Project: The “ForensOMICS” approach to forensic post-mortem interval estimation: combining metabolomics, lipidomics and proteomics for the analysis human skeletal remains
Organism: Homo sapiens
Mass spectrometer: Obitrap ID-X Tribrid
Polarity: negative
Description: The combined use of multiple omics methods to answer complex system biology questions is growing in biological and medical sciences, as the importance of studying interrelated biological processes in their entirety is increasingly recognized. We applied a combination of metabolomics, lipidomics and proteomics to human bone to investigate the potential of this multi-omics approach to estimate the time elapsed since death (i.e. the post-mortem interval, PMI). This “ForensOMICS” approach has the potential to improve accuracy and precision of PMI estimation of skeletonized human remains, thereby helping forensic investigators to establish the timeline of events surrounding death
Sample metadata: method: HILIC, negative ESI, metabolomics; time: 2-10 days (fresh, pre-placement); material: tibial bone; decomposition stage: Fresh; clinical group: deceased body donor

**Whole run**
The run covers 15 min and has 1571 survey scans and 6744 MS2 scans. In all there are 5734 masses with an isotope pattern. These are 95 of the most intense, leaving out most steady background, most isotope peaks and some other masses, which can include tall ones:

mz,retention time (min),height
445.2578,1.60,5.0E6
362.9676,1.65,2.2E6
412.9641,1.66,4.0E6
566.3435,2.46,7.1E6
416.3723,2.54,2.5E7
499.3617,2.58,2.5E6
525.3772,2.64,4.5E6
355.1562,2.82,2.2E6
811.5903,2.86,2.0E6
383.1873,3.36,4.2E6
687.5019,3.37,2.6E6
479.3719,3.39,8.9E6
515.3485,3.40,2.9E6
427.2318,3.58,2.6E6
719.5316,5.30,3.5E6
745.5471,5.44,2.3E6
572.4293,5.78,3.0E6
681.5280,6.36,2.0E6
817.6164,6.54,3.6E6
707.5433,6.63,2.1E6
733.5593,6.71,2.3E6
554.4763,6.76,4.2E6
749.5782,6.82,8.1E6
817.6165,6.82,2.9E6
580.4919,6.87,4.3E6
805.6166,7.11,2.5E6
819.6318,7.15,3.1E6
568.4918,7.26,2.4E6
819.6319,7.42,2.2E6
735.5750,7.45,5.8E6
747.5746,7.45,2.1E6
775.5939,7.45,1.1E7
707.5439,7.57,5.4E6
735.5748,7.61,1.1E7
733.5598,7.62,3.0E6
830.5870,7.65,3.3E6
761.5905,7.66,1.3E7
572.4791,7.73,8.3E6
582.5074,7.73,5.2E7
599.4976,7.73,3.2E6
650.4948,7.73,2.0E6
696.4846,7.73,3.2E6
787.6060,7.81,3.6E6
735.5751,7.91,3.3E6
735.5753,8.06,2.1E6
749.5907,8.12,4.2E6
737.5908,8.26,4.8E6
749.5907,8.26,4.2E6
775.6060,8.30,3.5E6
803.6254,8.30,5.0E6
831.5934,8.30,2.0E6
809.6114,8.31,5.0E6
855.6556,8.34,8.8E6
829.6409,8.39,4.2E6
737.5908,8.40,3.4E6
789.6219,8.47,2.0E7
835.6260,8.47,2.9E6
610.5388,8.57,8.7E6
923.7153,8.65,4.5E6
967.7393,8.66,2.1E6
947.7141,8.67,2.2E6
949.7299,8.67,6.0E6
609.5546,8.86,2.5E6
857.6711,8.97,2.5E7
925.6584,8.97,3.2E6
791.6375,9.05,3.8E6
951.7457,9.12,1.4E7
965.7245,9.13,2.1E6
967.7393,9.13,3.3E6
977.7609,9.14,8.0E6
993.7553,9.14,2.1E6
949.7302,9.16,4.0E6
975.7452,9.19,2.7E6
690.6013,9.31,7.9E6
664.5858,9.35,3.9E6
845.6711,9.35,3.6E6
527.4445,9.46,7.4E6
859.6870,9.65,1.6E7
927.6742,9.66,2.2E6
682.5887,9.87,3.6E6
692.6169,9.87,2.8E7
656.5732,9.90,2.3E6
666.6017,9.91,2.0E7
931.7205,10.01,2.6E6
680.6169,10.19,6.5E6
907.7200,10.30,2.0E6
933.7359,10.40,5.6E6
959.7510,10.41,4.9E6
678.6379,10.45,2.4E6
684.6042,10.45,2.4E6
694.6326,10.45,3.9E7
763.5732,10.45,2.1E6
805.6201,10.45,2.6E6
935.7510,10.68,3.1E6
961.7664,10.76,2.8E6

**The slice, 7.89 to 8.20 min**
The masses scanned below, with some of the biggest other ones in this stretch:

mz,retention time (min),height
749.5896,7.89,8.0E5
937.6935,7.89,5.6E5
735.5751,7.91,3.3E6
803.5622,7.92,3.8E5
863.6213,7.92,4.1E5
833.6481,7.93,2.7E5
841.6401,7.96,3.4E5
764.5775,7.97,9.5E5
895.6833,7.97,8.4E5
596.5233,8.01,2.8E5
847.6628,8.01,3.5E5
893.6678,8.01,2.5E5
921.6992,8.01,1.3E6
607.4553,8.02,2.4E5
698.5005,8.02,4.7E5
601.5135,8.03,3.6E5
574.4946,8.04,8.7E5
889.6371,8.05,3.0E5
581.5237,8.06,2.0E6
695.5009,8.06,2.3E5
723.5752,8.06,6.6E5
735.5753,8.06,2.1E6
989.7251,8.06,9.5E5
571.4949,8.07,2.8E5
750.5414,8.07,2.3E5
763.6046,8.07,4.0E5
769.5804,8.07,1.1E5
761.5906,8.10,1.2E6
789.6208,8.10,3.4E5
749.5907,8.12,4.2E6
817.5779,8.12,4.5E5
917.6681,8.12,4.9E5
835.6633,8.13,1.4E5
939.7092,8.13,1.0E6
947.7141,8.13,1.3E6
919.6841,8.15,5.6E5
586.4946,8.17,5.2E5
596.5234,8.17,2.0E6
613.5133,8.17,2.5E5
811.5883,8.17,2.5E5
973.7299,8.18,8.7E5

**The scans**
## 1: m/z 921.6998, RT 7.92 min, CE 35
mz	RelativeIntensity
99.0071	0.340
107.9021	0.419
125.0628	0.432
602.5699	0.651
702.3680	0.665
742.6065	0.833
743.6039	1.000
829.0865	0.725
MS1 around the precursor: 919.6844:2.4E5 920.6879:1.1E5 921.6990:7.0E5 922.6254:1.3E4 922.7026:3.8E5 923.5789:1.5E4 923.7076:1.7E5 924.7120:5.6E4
Best ion formula, uncertain: C61H93O6-.

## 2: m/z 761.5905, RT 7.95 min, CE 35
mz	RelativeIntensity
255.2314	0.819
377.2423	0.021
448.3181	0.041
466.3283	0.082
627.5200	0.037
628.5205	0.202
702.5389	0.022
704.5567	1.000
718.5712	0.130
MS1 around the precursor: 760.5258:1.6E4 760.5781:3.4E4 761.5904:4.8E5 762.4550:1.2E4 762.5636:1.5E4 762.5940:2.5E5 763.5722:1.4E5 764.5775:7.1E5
Best ion formula, uncertain: C46H81O8-.
Peak formulas, by exact mass: 255.2314: C16H31O2-

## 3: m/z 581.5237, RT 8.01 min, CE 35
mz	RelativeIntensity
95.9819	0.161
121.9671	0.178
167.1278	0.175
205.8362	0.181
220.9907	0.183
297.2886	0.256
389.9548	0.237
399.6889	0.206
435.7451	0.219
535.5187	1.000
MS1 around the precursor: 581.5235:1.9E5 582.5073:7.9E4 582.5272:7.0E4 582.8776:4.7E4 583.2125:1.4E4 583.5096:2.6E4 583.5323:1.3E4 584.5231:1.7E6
Best ion formula, uncertain: C35H69N2O4-. Some main peaks are unassigned, so the spectrum may be mixed.

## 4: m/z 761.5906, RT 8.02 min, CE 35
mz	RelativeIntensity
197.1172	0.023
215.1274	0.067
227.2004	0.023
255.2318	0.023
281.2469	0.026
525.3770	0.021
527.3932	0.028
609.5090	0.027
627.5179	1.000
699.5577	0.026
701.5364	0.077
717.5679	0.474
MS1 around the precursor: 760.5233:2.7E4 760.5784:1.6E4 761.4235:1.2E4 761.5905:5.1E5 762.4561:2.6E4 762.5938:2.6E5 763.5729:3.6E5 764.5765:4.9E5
Best ion formula, uncertain: C46H81O8-.
Peak formulas, by exact mass: 215.1274: C11H19O4-; 701.5364: C43H73O7- (loss of C3H8O); 717.5679: C44H77O7- (loss of C2H4O)

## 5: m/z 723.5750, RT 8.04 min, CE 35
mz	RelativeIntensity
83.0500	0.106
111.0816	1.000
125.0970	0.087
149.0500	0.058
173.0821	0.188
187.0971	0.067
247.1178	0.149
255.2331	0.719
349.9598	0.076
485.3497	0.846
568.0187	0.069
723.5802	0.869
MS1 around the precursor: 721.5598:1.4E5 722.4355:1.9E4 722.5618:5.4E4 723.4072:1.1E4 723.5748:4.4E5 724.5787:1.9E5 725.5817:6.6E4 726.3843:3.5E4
Likely formula C43H80O8 ([M-H]-, ion C43H79O8-). Likely class: Glycerolipids.
Peak formulas, by exact mass: 83.0500: C5H7O-; 111.0816: C7H11O-; 125.0970: C8H13O-; 173.0821: C8H13O4-; 187.0971: C9H15O4-; 247.1178: C11H19O6-; 255.2331: C16H31O2-; 485.3497: C27H49O7-; 723.5802: precursor

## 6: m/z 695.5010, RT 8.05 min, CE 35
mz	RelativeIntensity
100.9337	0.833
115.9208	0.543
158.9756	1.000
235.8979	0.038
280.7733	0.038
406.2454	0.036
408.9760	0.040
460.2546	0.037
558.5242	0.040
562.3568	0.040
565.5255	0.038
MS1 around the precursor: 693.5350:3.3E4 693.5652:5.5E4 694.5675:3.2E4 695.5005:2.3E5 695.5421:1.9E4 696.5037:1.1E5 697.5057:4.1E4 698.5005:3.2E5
Likely inorganic or metal-containing ion.

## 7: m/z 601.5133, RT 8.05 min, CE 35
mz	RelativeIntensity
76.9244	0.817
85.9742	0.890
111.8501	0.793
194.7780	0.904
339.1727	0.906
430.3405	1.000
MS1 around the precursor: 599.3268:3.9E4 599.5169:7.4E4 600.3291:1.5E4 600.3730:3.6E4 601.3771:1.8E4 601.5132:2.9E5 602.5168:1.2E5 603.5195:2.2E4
Likely inorganic or metal-containing ion.

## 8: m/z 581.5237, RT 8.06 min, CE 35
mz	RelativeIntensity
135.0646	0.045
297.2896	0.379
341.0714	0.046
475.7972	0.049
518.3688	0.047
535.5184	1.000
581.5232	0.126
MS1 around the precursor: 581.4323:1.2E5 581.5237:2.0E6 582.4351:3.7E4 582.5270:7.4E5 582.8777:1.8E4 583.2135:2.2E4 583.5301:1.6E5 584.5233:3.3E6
Best ion formula, uncertain: C35H69N2O4-.
Peak formulas, by exact mass: 135.0646: C5H11O4-; 297.2896: C18H37N2O-; 535.5184: C34H67N2O2- (loss of CH2O2); 581.5232: precursor

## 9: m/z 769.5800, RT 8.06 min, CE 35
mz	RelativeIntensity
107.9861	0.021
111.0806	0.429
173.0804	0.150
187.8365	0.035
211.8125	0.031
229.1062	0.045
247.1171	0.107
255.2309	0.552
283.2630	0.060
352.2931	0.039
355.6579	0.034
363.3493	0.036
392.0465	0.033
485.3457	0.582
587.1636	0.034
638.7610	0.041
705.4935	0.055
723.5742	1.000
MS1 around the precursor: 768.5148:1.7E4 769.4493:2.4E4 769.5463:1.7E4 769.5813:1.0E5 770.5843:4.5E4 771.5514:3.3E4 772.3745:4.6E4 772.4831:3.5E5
Elutes with scan 5, and the two masses fit one molecule, C43H80O8, as [M-H]- there and [M+HCOO]- here. So this ion is probably C44H81O10-.
Peak formulas, by exact mass: 111.0806: C7H11O-; 173.0804: C8H13O4-; 229.1062: C11H17O5-; 247.1171: C11H19O6-; 255.2309: C16H31O2-; 283.2630: C18H35O2-; 485.3457: C27H49O7-; 723.5742: C43H79O8- (loss of CH2O2)

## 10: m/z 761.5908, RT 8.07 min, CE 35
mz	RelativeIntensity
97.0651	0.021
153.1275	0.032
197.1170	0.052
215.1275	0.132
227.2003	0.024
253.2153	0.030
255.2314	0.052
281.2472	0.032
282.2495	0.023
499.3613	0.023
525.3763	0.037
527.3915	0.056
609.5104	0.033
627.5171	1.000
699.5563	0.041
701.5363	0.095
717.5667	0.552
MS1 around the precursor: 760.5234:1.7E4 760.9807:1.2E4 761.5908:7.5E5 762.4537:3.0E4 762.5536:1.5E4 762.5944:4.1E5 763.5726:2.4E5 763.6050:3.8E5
Best ion formula, uncertain: C46H81O8-.
Peak formulas, by exact mass: 197.1170: C11H17O3-; 215.1275: C11H19O4-; 255.2314: C16H31O2-; 527.3915: C30H55O7-; 699.5563: C44H75O6- (loss of C2H6O2); 701.5363: C43H73O7- (loss of C3H8O); 717.5667: C44H77O7- (loss of C2H4O)

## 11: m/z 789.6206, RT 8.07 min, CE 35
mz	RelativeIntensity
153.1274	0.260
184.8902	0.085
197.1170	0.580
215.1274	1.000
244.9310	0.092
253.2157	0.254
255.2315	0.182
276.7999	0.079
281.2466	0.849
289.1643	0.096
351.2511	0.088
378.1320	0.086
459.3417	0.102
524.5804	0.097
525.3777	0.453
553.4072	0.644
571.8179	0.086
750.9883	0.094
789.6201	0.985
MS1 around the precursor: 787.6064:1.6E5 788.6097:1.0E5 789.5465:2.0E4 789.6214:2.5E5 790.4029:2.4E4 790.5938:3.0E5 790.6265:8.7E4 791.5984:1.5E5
Best ion formula, uncertain: C48H85O8-.
Peak formulas, by exact mass: 153.1274: C10H17O-; 197.1170: C11H17O3-; 215.1274: C11H19O4-; 253.2157: C16H29O2-; 255.2315: C16H31O2-; 281.2466: C18H33O2-; 289.1643: C14H25O6-; 351.2511: C21H35O4-; 459.3417: C29H47O4-; 525.3777: C30H53O7-; 553.4072: C32H57O7-; 789.6201: precursor

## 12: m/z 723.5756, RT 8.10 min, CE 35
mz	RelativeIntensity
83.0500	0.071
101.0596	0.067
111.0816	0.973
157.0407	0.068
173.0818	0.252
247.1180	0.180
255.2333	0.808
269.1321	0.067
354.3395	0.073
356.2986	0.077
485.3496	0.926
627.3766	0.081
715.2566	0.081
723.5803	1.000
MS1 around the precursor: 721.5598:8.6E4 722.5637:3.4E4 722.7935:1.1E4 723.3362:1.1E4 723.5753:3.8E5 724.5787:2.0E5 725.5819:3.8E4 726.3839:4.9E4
Likely formula C43H80O8 ([M-H]-, ion C43H79O8-).
Peak formulas, by exact mass: 83.0500: C5H7O-; 101.0596: C5H9O2-; 111.0816: C7H11O-; 173.0818: C8H13O4-; 247.1180: C11H19O6-; 255.2333: C16H31O2-; 269.1321: C21H17-; 485.3496: C27H49O7-; 723.5803: precursor

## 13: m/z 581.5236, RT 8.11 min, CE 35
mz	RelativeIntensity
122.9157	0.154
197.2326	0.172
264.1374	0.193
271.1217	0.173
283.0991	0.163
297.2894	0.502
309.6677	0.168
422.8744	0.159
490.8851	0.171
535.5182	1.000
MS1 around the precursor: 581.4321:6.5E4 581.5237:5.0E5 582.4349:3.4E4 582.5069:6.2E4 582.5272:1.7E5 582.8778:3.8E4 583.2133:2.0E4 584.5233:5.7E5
Best ion formula, uncertain: C35H69N2O4-.
Peak formulas, by exact mass: 297.2894: C18H37N2O-; 535.5182: C34H67N2O2- (loss of CH2O2)

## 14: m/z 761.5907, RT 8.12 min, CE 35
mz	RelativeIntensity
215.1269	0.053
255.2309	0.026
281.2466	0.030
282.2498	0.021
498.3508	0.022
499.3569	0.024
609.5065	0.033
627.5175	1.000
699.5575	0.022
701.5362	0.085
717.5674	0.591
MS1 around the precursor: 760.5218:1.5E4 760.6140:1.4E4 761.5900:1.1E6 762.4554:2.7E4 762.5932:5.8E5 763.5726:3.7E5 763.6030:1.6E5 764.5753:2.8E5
Best ion formula, uncertain: C46H81O8-.
Peak formulas, by exact mass: 215.1269: C11H19O4-; 701.5362: C43H73O7- (loss of C3H8O); 717.5674: C44H77O7- (loss of C2H4O)

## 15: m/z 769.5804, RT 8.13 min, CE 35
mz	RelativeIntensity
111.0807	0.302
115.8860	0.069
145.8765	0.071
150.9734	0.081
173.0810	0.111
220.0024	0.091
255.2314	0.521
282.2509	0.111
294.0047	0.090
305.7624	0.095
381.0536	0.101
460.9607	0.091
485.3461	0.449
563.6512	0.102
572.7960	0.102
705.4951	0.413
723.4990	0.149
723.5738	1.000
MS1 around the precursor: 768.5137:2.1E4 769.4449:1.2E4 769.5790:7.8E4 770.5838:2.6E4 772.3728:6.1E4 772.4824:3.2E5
Comes out with scan 5, and the two masses fit one molecule, C43H80O8, as [M-H]- there and [M+HCOO]- here. The ion is then C44H81O10-.
Peak formulas, by exact mass: 111.0807: C7H11O-; 173.0810: C8H13O4-; 255.2314: C16H31O2-; 485.3461: C27H49O7-; 723.5738: C43H79O8- (loss of CH2O2)

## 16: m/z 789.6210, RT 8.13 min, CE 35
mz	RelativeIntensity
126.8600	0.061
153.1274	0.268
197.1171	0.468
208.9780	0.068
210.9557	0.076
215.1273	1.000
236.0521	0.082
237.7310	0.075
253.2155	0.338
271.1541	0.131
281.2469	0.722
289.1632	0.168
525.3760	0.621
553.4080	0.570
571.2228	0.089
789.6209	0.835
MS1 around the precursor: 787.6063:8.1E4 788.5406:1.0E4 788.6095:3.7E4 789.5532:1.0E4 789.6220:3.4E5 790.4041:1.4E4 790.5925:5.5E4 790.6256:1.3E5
Best ion formula, uncertain: C48H85O8-.
Peak formulas, by exact mass: 153.1274: C10H17O-; 197.1171: C11H17O3-; 215.1273: C11H19O4-; 253.2155: C16H29O2-; 271.1541: C14H23O5-; 281.2469: C18H33O2-; 289.1632: C14H25O6-; 525.3760: C30H53O7-; 553.4080: C32H57O7-; 789.6209: precursor

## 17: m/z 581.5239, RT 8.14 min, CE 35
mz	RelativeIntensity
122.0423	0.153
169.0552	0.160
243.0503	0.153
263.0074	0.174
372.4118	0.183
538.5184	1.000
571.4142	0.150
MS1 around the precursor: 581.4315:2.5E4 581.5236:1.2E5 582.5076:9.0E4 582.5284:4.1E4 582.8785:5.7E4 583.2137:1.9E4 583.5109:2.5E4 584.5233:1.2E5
Best ion formula, uncertain: C35H69N2O4-. A better scan would help confirm this.
Peak formulas, by exact mass: 538.5184: C34H68NO3- (loss of HNCO)

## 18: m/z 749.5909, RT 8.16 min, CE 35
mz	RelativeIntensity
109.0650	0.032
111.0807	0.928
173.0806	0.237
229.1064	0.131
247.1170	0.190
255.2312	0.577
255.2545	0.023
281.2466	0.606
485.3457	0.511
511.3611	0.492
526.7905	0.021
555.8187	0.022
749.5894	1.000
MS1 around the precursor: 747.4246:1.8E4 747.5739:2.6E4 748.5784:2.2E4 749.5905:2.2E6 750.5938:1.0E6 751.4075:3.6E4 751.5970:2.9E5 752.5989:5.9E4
Likely formula C45H82O8 ([M-H]-, ion C45H81O8-).
Peak formulas, by exact mass: 111.0807: C7H11O-; 173.0806: C8H13O4-; 229.1064: C11H17O5-; 247.1170: C11H19O6-; 255.2312: C16H31O2-; 281.2466: C18H33O2-; 485.3457: C27H49O7-; 511.3611: C29H51O7-; 749.5894: precursor

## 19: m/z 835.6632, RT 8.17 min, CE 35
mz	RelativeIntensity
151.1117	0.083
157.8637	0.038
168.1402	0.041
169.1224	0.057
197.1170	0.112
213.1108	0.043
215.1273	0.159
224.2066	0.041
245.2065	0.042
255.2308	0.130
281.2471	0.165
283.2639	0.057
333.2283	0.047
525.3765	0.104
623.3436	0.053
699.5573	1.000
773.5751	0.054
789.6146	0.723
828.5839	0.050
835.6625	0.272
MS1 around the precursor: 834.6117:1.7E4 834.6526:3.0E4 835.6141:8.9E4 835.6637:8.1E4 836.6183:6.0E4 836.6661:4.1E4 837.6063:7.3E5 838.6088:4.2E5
Best ion formula, uncertain: C50H91O9-. A better scan would help confirm this. The spectrum may be mixed.
Peak formulas, by exact mass: 151.1117: C10H15O-; 169.1224: C10H17O2-; 197.1170: C11H17O3-; 213.1108: C11H17O4-; 215.1273: C11H19O4-; 255.2308: C16H31O2-; 281.2471: C18H33O2-; 283.2639: C18H35O2-; 333.2283: C17H33O6-; 525.3765: C30H53O7-; 789.6146: C48H85O8- (loss of C2H6O); 835.6625: precursor

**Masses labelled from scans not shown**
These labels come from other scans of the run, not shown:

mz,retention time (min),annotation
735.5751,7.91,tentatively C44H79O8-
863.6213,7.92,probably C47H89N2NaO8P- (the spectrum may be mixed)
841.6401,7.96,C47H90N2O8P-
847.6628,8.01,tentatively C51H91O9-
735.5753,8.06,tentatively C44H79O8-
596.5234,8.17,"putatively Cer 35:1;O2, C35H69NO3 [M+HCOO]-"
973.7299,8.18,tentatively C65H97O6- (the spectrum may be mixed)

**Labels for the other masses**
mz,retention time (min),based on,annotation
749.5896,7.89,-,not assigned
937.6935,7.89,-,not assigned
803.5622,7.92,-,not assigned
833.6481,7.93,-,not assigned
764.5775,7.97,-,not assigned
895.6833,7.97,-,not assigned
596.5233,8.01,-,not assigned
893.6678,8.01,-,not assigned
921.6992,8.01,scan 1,tentatively C61H93O6-
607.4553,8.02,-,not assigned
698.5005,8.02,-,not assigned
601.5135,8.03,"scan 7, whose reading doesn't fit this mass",not assigned
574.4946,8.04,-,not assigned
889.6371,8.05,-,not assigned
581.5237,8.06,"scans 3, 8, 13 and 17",tentatively C35H69N2O4- (the spectrum may be mixed)
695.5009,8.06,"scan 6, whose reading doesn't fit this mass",not assigned
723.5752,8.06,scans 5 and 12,probably C43H80O8 [M-H]-
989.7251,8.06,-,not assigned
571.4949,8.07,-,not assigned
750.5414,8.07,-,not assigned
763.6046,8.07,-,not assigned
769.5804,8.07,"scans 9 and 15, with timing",probably [M+HCOO]- of the molecule that gives 723.5752 (C43H80O8)
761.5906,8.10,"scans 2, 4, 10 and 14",tentatively C46H81O8-
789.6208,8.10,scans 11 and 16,tentatively C48H85O8-
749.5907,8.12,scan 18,probably C45H82O8 [M-H]-
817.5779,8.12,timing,probably [M-H+HCOONa]- of the molecule that gives 749.5907 (C45H82O8)
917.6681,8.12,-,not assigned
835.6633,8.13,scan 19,tentatively C50H91O9- (the spectrum may be mixed)
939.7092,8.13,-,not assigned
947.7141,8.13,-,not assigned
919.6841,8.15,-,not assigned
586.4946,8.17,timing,probably [M+Cl]- of the molecule that gives 596.5234 (putatively Cer 35:1;O2)
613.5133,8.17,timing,probably [M+NO3]- of the molecule that gives 596.5234 (putatively Cer 35:1;O2)
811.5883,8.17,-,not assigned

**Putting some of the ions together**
- At 8.06 min, 2 masses probably come from one molecule, C43H80O8: 723.5752 [M-H]- and 769.5804 [M+HCOO]-.
- At 8.12 min, 2 masses probably come from one molecule, C45H82O8: 749.5907 [M-H]- and 817.5779 [M-H+HCOONa]-.
- At 8.17 min, 3 masses probably come from one molecule, putatively Cer 35:1;O2 (C35H69NO3): 596.5234 [M+HCOO]-, 586.4946 [M+Cl]- and 613.5133 [M+NO3]-.